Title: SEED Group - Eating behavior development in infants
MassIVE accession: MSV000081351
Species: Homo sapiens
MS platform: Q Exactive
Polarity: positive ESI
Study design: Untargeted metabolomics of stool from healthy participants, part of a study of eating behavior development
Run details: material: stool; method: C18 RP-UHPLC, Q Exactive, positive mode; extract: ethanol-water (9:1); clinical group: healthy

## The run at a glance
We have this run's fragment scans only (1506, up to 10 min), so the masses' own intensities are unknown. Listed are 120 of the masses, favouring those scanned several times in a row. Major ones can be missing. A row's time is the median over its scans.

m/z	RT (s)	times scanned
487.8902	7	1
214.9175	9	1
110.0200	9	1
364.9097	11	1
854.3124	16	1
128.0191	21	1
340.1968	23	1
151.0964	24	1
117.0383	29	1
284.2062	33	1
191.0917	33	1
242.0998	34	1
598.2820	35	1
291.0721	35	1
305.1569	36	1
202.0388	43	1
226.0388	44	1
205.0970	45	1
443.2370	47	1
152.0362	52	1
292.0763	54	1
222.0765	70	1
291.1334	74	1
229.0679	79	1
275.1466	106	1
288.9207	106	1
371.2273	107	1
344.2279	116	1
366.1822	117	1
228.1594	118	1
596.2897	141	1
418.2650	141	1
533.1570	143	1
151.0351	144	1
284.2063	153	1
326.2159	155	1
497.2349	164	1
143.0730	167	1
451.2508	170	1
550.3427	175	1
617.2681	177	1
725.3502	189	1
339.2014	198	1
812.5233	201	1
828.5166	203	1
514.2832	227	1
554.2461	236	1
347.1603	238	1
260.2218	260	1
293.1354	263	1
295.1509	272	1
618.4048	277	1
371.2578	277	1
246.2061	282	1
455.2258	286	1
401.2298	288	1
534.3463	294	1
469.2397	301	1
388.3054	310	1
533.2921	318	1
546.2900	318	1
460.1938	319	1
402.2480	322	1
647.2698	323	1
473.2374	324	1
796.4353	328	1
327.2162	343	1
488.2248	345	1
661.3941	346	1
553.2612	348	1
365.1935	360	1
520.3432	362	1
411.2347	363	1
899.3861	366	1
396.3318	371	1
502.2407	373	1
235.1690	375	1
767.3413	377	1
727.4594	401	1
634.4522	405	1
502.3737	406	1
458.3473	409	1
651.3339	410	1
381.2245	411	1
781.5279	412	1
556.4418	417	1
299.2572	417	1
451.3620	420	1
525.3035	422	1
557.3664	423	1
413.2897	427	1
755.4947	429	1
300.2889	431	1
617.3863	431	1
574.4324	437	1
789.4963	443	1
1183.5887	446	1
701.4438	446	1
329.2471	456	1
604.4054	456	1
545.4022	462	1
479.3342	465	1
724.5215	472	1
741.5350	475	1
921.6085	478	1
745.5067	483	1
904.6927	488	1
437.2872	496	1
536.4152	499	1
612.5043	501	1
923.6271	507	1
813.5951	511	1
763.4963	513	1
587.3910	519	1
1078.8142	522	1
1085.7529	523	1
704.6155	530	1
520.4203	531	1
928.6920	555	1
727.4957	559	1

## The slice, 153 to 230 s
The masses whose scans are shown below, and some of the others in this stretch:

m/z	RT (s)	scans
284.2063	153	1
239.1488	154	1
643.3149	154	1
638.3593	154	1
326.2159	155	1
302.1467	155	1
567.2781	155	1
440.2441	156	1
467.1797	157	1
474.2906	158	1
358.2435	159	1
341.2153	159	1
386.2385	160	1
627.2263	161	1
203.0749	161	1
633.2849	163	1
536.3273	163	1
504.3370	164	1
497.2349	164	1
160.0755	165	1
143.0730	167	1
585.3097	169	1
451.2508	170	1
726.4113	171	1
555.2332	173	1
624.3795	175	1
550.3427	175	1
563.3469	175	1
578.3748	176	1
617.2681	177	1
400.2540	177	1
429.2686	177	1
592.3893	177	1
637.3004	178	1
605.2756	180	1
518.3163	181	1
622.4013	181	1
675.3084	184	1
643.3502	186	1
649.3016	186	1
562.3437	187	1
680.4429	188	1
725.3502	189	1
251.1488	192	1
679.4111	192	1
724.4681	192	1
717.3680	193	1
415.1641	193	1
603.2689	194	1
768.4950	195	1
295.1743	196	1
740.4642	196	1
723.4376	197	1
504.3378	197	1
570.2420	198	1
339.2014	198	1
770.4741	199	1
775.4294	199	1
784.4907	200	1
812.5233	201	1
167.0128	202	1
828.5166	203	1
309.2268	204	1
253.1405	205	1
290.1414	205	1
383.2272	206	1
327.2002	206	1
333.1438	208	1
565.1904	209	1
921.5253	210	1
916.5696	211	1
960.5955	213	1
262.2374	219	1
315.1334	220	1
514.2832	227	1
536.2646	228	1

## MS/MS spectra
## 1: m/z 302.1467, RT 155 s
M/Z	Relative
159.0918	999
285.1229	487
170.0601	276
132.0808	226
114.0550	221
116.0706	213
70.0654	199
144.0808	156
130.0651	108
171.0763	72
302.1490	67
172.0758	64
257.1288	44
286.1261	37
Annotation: Small ions: 171.0763 C7H11N2O3+, 159.0918 C10H11N2+, 144.0808 C10H10N+, 132.0808 C9H10N+, 130.0651 C9H8N+, 116.0706 C5H10NO2+, 114.0550 C5H8NO2+, 70.0654 C4H8N+. Possible markers: 159.0918 (tryptophan immonium), 70.0654 (proline immonium).

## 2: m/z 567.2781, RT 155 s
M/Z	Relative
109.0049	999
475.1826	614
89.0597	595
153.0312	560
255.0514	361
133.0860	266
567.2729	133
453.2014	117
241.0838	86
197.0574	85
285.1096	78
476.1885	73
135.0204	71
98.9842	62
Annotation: Small ions: 89.0597 C4H9O2+. Possible markers: 89.0597 (polyethylene glycol unit).

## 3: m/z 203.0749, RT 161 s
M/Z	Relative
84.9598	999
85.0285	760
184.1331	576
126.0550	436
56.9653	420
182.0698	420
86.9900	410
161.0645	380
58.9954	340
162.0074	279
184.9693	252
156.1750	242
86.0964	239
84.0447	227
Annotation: Losses from the precursor: C2H2O to 161.0645. Small ions: 85.0285 C4H5O2+.

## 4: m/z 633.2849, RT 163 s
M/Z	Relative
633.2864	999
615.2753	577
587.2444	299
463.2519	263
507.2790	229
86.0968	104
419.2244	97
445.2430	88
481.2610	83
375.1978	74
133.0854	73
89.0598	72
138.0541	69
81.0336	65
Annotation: Tentative composition C27H42N6NaO10+. This ion alone may not settle the call. (p = 0.57).
Peak assignments:
  m/z 81.0336 C5H5O+
  m/z 86.0968 C5H12N+
  m/z 89.0598 C4H9O2+
  m/z 138.0541 C7H8NO2+
  m/z 587.2444 C25H36N6NaO9+ (C2H6O lost)
  m/z 615.2753 C27H40N6NaO9+ (H2O lost)
  m/z 633.2864 C27H42N6NaO10+ precursor

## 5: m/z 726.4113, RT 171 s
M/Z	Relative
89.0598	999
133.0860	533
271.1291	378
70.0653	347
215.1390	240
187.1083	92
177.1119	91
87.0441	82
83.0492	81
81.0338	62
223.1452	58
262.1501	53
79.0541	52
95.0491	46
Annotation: Tentative composition C30H64NO18+. (p = 0.89). Likely class: Organooxygen compounds. This scan alone may not settle the call.
Peak assignments:
  m/z 79.0541 C6H7+
  m/z 81.0338 C5H5O+
  m/z 83.0492 C5H7O+
  m/z 87.0441 C4H7O2+
  m/z 89.0598 C4H9O2+
  m/z 95.0491 C6H7O+
  m/z 177.1119 C8H17O4+

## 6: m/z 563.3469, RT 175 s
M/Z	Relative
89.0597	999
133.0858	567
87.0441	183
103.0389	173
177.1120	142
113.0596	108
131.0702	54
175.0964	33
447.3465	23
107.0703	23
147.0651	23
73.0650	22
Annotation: Small ions: 131.0702 C6H11O3+, 113.0596 C6H9O2+, 103.0389 C4H7O3+, 89.0597 C4H9O2+, 87.0441 C4H7O2+. Possible markers: 89.0597 (polyethylene glycol unit).

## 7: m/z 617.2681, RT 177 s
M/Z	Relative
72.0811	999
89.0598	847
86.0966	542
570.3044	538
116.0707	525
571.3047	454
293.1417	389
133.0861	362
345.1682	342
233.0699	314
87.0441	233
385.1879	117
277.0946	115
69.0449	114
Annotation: Small ions: 116.0707 C5H10NO2+, 89.0598 C4H9O2+, 87.0441 C4H7O2+, 86.0966 C5H12N+, 72.0811 C4H10N+, 69.0449 C3H5N2+. Possible markers: 89.0598 (polyethylene glycol unit), 86.0966 (leucine or isoleucine immonium).

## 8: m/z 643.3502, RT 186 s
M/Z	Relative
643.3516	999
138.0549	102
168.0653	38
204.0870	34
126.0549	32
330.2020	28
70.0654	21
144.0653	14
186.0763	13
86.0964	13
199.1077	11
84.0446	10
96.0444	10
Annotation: Small ions: 168.0653 C8H10NO3+, 144.0653 C6H10NO3+, 138.0549 C7H8NO2+, 126.0549 C6H8NO2+, 96.0444 C5H6NO+, 86.0964 C5H12N+, 84.0446 C4H6NO+, 70.0654 C4H8N+. Possible markers: 70.0654 (proline immonium).

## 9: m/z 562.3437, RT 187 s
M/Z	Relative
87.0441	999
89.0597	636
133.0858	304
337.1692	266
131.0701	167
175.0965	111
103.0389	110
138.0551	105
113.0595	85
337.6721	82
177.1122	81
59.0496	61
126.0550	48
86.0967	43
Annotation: Likely formula C24H48O13 ([M+NH4]+, ion C24H52NO13+). (p = 0.89).
Peak assignments:
  m/z 59.0496 C3H7O+
  m/z 87.0441 C4H7O2+
  m/z 89.0597 C4H9O2+
  m/z 103.0389 C4H7O3+
  m/z 113.0595 C6H9O2+
  m/z 131.0701 C6H11O3+
  m/z 175.0965 C8H15O4+
  m/z 177.1122 C8H17O4+
Candidates for C24H48O13 [M+NH4]+, with the chance of each:
  COC(=O)CCOCCOCCOCCOCCOCCOCCOCCOCCOCCOCCO: 0.40
  O=C(O)CCCOCCOCCOCCOCCOCCOCCOCCOCCOCCOCCO (in silico): 0.04
  none of these: 0.56

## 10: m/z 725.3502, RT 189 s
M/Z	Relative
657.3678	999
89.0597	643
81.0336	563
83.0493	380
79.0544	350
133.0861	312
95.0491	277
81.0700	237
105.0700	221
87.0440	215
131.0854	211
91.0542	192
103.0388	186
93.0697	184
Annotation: Small ions: 131.0854 C10H11+, 105.0700 C8H9+, 103.0388 C4H7O3+, 95.0491 C6H7O+, 93.0697 C7H9+, 91.0542 C7H7+, 89.0597 C4H9O2+, 87.0440 C4H7O2+, 83.0493 C5H7O+, 81.0700 C6H9+, 81.0336 C5H5O+, 79.0544 C6H7+. Possible markers: 91.0542 (benzyl or tropylium), 89.0597 (polyethylene glycol unit). Ranked ion formulas (unconfirmed): C33H58O15P+, score 0.33.

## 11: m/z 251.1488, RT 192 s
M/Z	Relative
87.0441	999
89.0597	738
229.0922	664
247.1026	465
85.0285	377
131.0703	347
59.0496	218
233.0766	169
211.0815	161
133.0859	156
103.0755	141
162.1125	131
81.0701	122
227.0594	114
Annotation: Tentative composition C11H23O6+. (p = 0.85).
Peak assignments:
  m/z 59.0496 C3H7O+
  m/z 81.0701 C6H9+
  m/z 85.0285 C4H5O2+
  m/z 87.0441 C4H7O2+
  m/z 89.0597 C4H9O2+
  m/z 103.0755 C5H11O2+
  m/z 131.0703 C6H11O3+

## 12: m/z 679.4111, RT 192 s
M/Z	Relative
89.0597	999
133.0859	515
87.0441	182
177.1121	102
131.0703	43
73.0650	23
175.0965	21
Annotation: Likely HO-PEG15-OH, OCCOCCOCCOCCOCCOCCOCCOCCOCCOCCOCCOCCOCCOCCOCCO (C30H62O16, [M+H]+). (p = 0.86). Likely class: Organooxygen compounds.
Peak assignments:
  m/z 87.0441 C4H7O2+
  m/z 89.0597 C4H9O2+ from *CCOCCO
  m/z 131.0703 C6H11O3+
  m/z 177.1121 C8H17O4+ from *CCOCCOCCOCCO
Candidates for C30H62O16 [M+H]+, with the chance of each:
  HO-PEG15-OH, OCCOCCOCCOCCOCCOCCOCCOCCOCCOCCOCCOCCOCCOCCOCCO: 0.86
  none of these: 0.14

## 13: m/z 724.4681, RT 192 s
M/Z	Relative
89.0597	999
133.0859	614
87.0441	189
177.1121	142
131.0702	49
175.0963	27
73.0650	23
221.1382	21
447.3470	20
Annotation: Tentative composition C32H70NO16+. (p = 0.59).
Peak assignments:
  m/z 87.0441 C4H7O2+
  m/z 89.0597 C4H9O2+
  m/z 131.0702 C6H11O3+
  m/z 177.1121 C8H17O4+
Candidates for C32H66O16 [M+NH4]+, with the chance of each:
  OCCOCCOCCOCCOCCOCCOCCOCCCCOCCOCCOCCOCCOCCOCCOCCO (in silico): 0.11
  CCOCCOCCOCCOCCOCCOCCOCCOCCOCCOCCOCCOCCOCCOCCOCCO: 0.04
  none of these: 0.85

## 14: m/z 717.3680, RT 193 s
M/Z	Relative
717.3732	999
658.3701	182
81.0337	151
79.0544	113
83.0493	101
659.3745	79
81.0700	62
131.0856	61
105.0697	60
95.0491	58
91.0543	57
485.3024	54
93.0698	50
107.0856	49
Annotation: Elutes with scan 12, and together they fit one molecule, C30H62O16, as [M+H]+ there and [M+K]+ here. Going by this scan only: Small ions: 131.0856 C10H11+, 107.0856 C8H11+, 105.0697 C8H9+, 95.0491 C6H7O+, 93.0698 C7H9+, 91.0543 C7H7+, 83.0493 C5H7O+, 81.0700 C6H9+, 81.0337 C5H5O+, 79.0544 C6H7+. Possible markers: 91.0543 (benzyl or tropylium).

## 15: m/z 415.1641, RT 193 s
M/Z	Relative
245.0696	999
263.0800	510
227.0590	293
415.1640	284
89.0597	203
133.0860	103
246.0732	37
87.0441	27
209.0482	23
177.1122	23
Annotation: Small ions: 89.0597 C4H9O2+. Possible markers: 89.0597 (polyethylene glycol unit). Ranked ion formulas (unconfirmed): C16H33O8P2+, score 0.16.

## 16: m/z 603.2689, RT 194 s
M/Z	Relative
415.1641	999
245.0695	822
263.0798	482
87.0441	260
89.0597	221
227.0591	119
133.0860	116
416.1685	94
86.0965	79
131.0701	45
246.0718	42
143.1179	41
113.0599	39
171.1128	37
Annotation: Small ions: 89.0597 C4H9O2+, 87.0441 C4H7O2+, 86.0965 C5H12N+. Possible markers: 89.0597 (polyethylene glycol unit).

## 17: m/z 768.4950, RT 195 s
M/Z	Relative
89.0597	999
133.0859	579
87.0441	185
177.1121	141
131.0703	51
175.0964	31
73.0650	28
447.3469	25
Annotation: Likely formula C34H70O17 ([M+NH4]+, ion C34H74NO17+). (p = 0.83). Likely class: Organooxygen compounds.
Peak assignments:
  m/z 87.0441 C4H7O2+
  m/z 89.0597 C4H9O2+
  m/z 131.0703 C6H11O3+
  m/z 177.1121 C8H17O4+
Candidates for C34H70O17 [M+NH4]+, with the chance of each:
  CCOCCOCCOCCOCCOCCOCCOCCOCCOCCOCCOCCOCCOCCOCCOCCOCCO (in silico): 0.14
  none of these: 0.86

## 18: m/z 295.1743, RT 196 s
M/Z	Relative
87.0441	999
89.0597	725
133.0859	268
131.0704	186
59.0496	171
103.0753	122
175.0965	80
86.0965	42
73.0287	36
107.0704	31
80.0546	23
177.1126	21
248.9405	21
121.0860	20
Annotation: Likely formula C13H26O7 ([M+H]+, ion C13H27O7+). (p = 0.73).
Peak assignments:
  m/z 59.0496 C3H7O+
  m/z 87.0441 C4H7O2+
  m/z 89.0597 C4H9O2+
  m/z 103.0753 C5H11O2+
  m/z 131.0704 C6H11O3+
  m/z 175.0965 C8H15O4+
Candidates for C13H26O7 [M+H]+, with the chance of each:
  COCCOCCOCCOCCOCCC(=O)OC: 0.18
  none of these: 0.82

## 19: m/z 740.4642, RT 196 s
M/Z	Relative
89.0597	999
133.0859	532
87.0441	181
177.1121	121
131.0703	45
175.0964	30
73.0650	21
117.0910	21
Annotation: Likely HO-PEG16-OH, OCCOCCOCCOCCOCCOCCOCCOCCOCCOCCOCCOCCOCCOCCOCCOCCO (C32H66O17, [M+NH4]+). (p = 0.84). Likely class: Organooxygen compounds.
Peak assignments:
  m/z 87.0441 C4H7O2+
  m/z 89.0597 C4H9O2+ from *CCOCCO
  m/z 131.0703 C6H11O3+
  m/z 177.1121 C8H17O4+ from *CCOCCOCCOCCO
Candidates for C32H66O17 [M+NH4]+, with the chance of each:
  HO-PEG16-OH, OCCOCCOCCOCCOCCOCCOCCOCCOCCOCCOCCOCCOCCOCCOCCOCCO: 0.84
  none of these: 0.16

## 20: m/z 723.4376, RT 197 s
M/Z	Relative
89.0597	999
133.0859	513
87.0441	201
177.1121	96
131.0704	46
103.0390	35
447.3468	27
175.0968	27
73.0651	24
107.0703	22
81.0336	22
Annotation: Appears at about the same time as scan 19, and the two masses fit one molecule, C32H66O17, as [M+NH4]+ there and [M+H]+ here. Best structure, with high confidence: HO-PEG16-OH, OCCOCCOCCOCCOCCOCCOCCOCCOCCOCCOCCOCCOCCOCCOCCOCCO (C32H66O17, [M+H]+). (p = 0.95). Likely class: Organooxygen compounds.
Peak assignments:
  m/z 87.0441 C4H7O2+
  m/z 89.0597 C4H9O2+ from *CCOCCO
  m/z 131.0704 C6H11O3+
  m/z 177.1121 C8H17O4+ from *CCOCCOCCOCCO
Candidates for C32H66O17 [M+H]+, with the chance of each:
  HO-PEG16-OH, OCCOCCOCCOCCOCCOCCOCCOCCOCCOCCOCCOCCOCCOCCOCCOCCO: 0.95
  none of these: 0.05

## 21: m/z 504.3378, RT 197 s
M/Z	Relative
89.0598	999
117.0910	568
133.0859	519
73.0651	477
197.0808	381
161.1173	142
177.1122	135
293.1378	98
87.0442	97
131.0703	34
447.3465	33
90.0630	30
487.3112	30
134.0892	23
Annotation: Tentatively CCOCCOCCOCCOCCOCCOCCOCCOCCOCCOCCO (C22H46O11, [M+NH4]+). (p = 0.60). Likely class: Organooxygen compounds.
Peak assignments:
  m/z 73.0651 C4H9O+
  m/z 87.0442 C4H7O2+
  m/z 89.0598 C4H9O2+
  m/z 117.0910 C6H13O2+
  m/z 161.1173 C8H17O3+
  m/z 177.1122 C8H17O4+
  m/z 197.0808 C10H13O4+
Candidates for C22H46O11 [M+NH4]+, with the chance of each:
  CCOCCOCCOCCOCCOCCOCCOCCOCCOCCOCCO: 0.60
  none of these: 0.40

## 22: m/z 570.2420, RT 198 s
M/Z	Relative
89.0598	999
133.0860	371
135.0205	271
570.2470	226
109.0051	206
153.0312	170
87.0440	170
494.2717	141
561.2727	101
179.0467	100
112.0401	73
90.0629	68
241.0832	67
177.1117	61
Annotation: Small ions: 89.0598 C4H9O2+, 87.0440 C4H7O2+. Possible markers: 89.0598 (polyethylene glycol unit).

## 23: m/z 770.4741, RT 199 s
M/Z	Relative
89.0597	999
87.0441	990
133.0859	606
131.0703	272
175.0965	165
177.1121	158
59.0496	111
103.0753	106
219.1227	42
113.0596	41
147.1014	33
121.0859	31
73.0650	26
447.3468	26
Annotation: Tentative composition C33H72NO18+. (p = 0.62).
Peak assignments:
  m/z 59.0496 C3H7O+
  m/z 87.0441 C4H7O2+
  m/z 89.0597 C4H9O2+
  m/z 103.0753 C5H11O2+
  m/z 113.0596 C6H9O2+
  m/z 131.0703 C6H11O3+
  m/z 175.0965 C8H15O4+
  m/z 177.1121 C8H17O4+
  m/z 219.1227 C10H19O5+

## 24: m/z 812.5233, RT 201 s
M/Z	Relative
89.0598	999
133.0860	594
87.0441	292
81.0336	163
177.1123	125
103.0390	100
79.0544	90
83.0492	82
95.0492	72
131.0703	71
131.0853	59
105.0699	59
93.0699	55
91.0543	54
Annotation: Likely formula C36H74O18 ([M+NH4]+, ion C36H78NO18+). This scan alone may not settle the call. (p = 0.81).
Peak assignments:
  m/z 79.0544 C6H7+
  m/z 81.0336 C5H5O+
  m/z 83.0492 C5H7O+
  m/z 87.0441 C4H7O2+
  m/z 89.0598 C4H9O2+
  m/z 91.0543 C7H7+
  m/z 93.0699 C7H9+
  m/z 95.0492 C6H7O+
  m/z 103.0390 C4H7O3+
  m/z 105.0699 C8H9+
  m/z 131.0703 C6H11O3+
  m/z 131.0853 C10H11+
  m/z 177.1123 C8H17O4+
Candidates for C36H74O18 [M+NH4]+, with the chance of each:
  CCC(COCCOCCOCCOCCOCCO)(COCCOCCOCCOCCOCCO)COCCOCCOCCOCCOCCO: 0.26
  CCC(COCCOCCOCCOCCO)(COCCOCCOCCOCCO)COCCOCCOCCOCCOCCOCCOCCO (in silico): 0.03
  CCC(CO)(COCCOCCOCCOCCOCCOCCOCCO)COCCOCCOCCOCCOCCOCCOCCOCCO (in silico): 0.03
  none of these: 0.68

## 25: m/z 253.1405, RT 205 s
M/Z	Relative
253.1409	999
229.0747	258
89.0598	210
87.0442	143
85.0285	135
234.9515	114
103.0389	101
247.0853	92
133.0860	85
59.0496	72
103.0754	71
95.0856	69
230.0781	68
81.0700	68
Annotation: Tentative composition C12H22NaO4+. This spectrum alone may not be enough to confirm it. (p = 0.77).
Peak assignments:
  m/z 59.0496 C3H7O+
  m/z 81.0700 C6H9+
  m/z 85.0285 C4H5O2+
  m/z 87.0442 C4H7O2+
  m/z 89.0598 C4H9O2+
  m/z 95.0856 C7H11+
  m/z 103.0389 C4H7O3+
  m/z 103.0754 C5H11O2+
  m/z 253.1409 C12H22NaO4+ precursor

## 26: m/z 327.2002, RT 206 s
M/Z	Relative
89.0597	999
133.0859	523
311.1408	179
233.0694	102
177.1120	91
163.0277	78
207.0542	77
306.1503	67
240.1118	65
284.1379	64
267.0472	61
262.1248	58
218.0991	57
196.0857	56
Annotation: Tentatively heptaethylene glycol, OCCOCCOCCOCCOCCOCCOCCO (C14H30O8, [M+H]+). (p = 0.56).
Peak assignments:
  m/z 89.0597 C4H9O2+
  m/z 177.1120 C8H17O4+
Candidates for C14H30O8 [M+H]+, with the chance of each:
  heptaethylene glycol, OCCOCCOCCOCCOCCOCCOCCO: 0.56
  none of these: 0.44

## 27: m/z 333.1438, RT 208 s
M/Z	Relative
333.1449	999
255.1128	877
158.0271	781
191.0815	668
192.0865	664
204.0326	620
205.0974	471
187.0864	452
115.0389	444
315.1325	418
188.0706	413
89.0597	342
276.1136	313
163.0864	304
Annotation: Likely formula C17H20N2O5 ([M+H]+, ion C17H21N2O5+). This scan alone may not settle the call. (p = 0.90).
Peak assignments:
  m/z 115.0389 C5H7O3+
  m/z 163.0864 C9H11N2O+
  m/z 187.0864 C11H11N2O+
  m/z 188.0706 C11H10NO2+
  m/z 191.0815 C10H11N2O2+
  m/z 192.0865 C7H14NO5+
  m/z 205.0974 C11H13N2O2+
  m/z 255.1128 C15H15N2O2+ (C2H6O3 lost)
  m/z 333.1449 C17H21N2O5+ precursor

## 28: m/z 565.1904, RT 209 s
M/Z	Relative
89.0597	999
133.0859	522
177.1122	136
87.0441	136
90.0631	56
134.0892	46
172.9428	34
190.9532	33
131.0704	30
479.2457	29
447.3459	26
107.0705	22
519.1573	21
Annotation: Tentative composition C27H33O13+. This spectrum alone may not be enough to confirm it. (p = 0.53).
Peak assignments:
  m/z 87.0441 C4H7O2+
  m/z 89.0597 C4H9O2+
  m/z 177.1122 C8H17O4+
Candidates for C27H32O13 [M+H]+, with the chance of each:
  CC1OC(OCC2OC(Oc3cc(O)c4c(c3)OC(c3ccccc3)CC4=O)C(O)C(O)C2O)C(O)C(O)C1O: 0.11
  Pinocembrin 7-rhamnosylglucoside, CC1OC(OC2C(Oc3cc(O)c4c(c3)OC(c3ccccc3)CC4=O)OC(CO)C(O)C2O)C(O)C(O)C1O: 0.08
  none of these: 0.81

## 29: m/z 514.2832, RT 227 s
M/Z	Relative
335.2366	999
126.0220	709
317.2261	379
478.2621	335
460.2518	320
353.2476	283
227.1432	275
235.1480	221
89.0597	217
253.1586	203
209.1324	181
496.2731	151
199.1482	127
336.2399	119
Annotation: Tentatively 7-oxo-taurodeoxycholate, CC(CCC(=O)NCCS(=O)(=O)O)C1CCC2C3C(=O)CC4CC(O)CCC4(C)C3CC(O)C12C (C26H43NO7S, [M+H]+). (p = 0.54). Likely class: Steroids and steroid derivatives.
Peak assignments:
  m/z 126.0220 C2H8NO3S+
  m/z 199.1482 C15H19+
  m/z 209.1324 C16H17+
  m/z 227.1432 C16H19O+
  m/z 235.1480 C18H19+
  m/z 253.1586 C18H21O+
  m/z 317.2261 C24H29+
  m/z 335.2366 C24H31O+
  m/z 353.2476 C24H33O2+
  m/z 460.2518 C26H38NO4S+ (3 H2O lost)
  m/z 478.2621 C26H40NO5S+ (2 H2O lost)
  m/z 496.2731 C26H42NO6S+ (H2O lost)
Candidates for C26H43NO7S [M+H]+, with the chance of each:
  7-oxo-taurodeoxycholate, CC(CCC(=O)NCCS(=O)(=O)O)C1CCC2C3C(=O)CC4CC(O)CCC4(C)C3CC(O)C12C: 0.54
  none of these: 0.46

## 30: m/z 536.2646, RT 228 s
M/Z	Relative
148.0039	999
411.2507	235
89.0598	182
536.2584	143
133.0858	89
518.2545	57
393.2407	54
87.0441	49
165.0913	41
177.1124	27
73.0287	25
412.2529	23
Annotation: Elutes with scan 29, and the two masses fit one molecule, C26H43NO7S, as [M+H]+ there and [M+Na]+ here. Without that clue: [M+Na]+ of C26H43NO7S; probably CC(CCC(=O)NCCS(=O)(=O)O)C1CCC2C3C(O)CC4CC(=O)CCC4(C)C3CC(O)C12C or a near isomer. (p = 0.76). Likely class: Steroids and steroid derivatives.
Peak assignments:
  m/z 87.0441 C4H7O2+
  m/z 165.0913 C10H13O2+
  m/z 411.2507 C24H36NaO4+
  m/z 518.2545 C26H41NNaO6S+ (H2O lost)
Candidates for C26H43NO7S [M+Na]+, with the chance of each:
  CC(CCC(=O)NCCS(=O)(=O)O)C1CCC2C3C(O)CC4CC(=O)CCC4(C)C3CC(O)C12C: 0.28
  none of these: 0.72

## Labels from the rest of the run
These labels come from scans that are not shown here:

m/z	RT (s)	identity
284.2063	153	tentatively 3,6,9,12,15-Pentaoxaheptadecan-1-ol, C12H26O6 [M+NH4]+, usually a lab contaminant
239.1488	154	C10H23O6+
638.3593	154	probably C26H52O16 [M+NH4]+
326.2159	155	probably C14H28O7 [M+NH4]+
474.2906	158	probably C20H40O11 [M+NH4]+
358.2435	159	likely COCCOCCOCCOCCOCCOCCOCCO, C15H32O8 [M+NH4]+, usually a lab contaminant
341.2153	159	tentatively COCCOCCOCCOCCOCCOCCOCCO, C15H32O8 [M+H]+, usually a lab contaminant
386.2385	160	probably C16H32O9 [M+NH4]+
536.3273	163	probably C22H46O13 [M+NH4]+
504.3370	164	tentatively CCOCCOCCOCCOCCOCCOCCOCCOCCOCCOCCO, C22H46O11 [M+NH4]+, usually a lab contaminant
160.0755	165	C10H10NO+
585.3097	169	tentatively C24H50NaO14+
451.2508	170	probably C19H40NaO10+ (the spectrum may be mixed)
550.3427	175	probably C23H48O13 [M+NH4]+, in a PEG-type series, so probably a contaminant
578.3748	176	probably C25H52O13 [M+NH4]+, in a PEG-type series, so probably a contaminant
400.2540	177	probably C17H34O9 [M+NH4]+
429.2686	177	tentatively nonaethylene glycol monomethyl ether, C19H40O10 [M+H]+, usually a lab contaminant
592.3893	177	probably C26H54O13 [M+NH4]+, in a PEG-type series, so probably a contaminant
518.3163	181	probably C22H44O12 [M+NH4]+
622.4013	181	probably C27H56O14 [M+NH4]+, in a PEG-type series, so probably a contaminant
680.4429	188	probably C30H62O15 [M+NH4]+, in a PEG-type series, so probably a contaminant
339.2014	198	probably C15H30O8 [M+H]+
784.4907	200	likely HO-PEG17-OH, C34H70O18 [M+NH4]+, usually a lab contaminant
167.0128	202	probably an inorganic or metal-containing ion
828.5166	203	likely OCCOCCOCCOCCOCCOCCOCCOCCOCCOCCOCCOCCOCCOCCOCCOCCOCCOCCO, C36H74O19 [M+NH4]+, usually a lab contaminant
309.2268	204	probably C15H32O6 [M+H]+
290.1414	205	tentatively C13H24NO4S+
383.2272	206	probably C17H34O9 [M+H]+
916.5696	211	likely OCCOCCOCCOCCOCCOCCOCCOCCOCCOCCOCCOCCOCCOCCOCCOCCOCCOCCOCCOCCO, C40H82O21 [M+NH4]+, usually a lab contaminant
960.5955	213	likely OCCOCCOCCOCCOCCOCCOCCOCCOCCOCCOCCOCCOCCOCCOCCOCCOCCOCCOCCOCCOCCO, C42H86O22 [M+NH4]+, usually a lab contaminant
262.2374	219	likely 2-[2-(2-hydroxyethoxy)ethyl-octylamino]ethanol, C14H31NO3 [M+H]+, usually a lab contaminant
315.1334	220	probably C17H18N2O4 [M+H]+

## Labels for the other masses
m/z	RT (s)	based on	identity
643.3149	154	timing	probably [M+Na]+ of the molecule that gives 638.3593 (C26H52O16)
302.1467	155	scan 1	unlabelled
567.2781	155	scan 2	unlabelled
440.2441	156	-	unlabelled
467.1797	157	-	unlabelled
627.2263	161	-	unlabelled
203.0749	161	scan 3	unlabelled
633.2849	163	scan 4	tentatively C27H42N6NaO10+
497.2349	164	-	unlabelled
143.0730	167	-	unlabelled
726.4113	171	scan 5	tentatively C30H64NO18+
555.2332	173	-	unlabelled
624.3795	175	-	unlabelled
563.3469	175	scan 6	unlabelled
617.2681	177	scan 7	unlabelled
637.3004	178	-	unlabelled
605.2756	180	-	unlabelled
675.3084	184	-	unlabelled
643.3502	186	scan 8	unlabelled
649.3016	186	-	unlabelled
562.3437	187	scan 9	probably C24H48O13 [M+NH4]+
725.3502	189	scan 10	unlabelled
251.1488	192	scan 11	tentatively C11H23O6+
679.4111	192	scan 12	likely HO-PEG15-OH, C30H62O16 [M+H]+, usually a lab contaminant
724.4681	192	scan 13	tentatively C32H70NO16+, in a PEG-type series, so probably a contaminant
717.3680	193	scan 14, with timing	probably [M+K]+ of the molecule that gives 679.4111 (likely HO-PEG15-OH), usually a lab contaminant
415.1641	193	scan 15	unlabelled
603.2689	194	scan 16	unlabelled
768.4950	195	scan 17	probably C34H70O17 [M+NH4]+, in a PEG-type series, so probably a contaminant
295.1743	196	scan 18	probably C13H26O7 [M+H]+
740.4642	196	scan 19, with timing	probably [M+NH4]+ of the molecule that gives 723.4376 (HO-PEG16-OH), usually a lab contaminant
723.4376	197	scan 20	HO-PEG16-OH, C32H66O17 [M+H]+, usually a lab contaminant
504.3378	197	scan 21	tentatively CCOCCOCCOCCOCCOCCOCCOCCOCCOCCOCCO, C22H46O11 [M+NH4]+, usually a lab contaminant
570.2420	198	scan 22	unlabelled
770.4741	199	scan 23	tentatively C33H72NO18+
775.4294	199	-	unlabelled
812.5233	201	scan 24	probably C36H74O18 [M+NH4]+, in a PEG-type series, so probably a contaminant
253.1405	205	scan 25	tentatively C12H22NaO4+
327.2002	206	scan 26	tentatively heptaethylene glycol, C14H30O8 [M+H]+, usually a lab contaminant
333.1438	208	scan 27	probably C17H20N2O5 [M+H]+
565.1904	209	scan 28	tentatively C27H33O13+
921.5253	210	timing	probably [M+Na]+ of the molecule that gives 916.5696 (C40H82O21), usually a lab contaminant
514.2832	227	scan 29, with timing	tentatively 7-oxo-taurodeoxycholate, C26H43NO7S [M+H]+, though it may just be [M+H]+ of the molecule that gives 536.2646 (C26H43NO7S)
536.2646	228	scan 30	likely CC(CCC(=O)NCCS(=O)(=O)O)C1CCC2C3C(O)CC4CC(=O)CCC4(C)C3CC(O)C12C or an isomer, C26H43NO7S [M+Na]+

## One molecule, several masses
- At 154 s, 2 masses probably come from one molecule, C26H52O16: 638.3593 [M+NH4]+ and 643.3149 [M+Na]+.
- At 192 s, 2 masses probably come from one molecule, likely HO-PEG15-OH (C30H62O16), usually a lab contaminant: 679.4111 [M+H]+ and 717.3680 [M+K]+.
- At 197 s, 2 masses probably come from one molecule, HO-PEG16-OH (C32H66O17), usually a lab contaminant: 723.4376 [M+H]+ and 740.4642 [M+NH4]+.
- At 211 s, 2 masses probably come from one molecule, likely OCCOCCOCCOCCOCCOCCOCCOCCOCCOCCOCCOCCOCCOCCOCCOCCOCCOCCOCCOCCO (C40H82O21), usually a lab contaminant: 916.5696 [M+NH4]+ and 921.5253 [M+Na]+.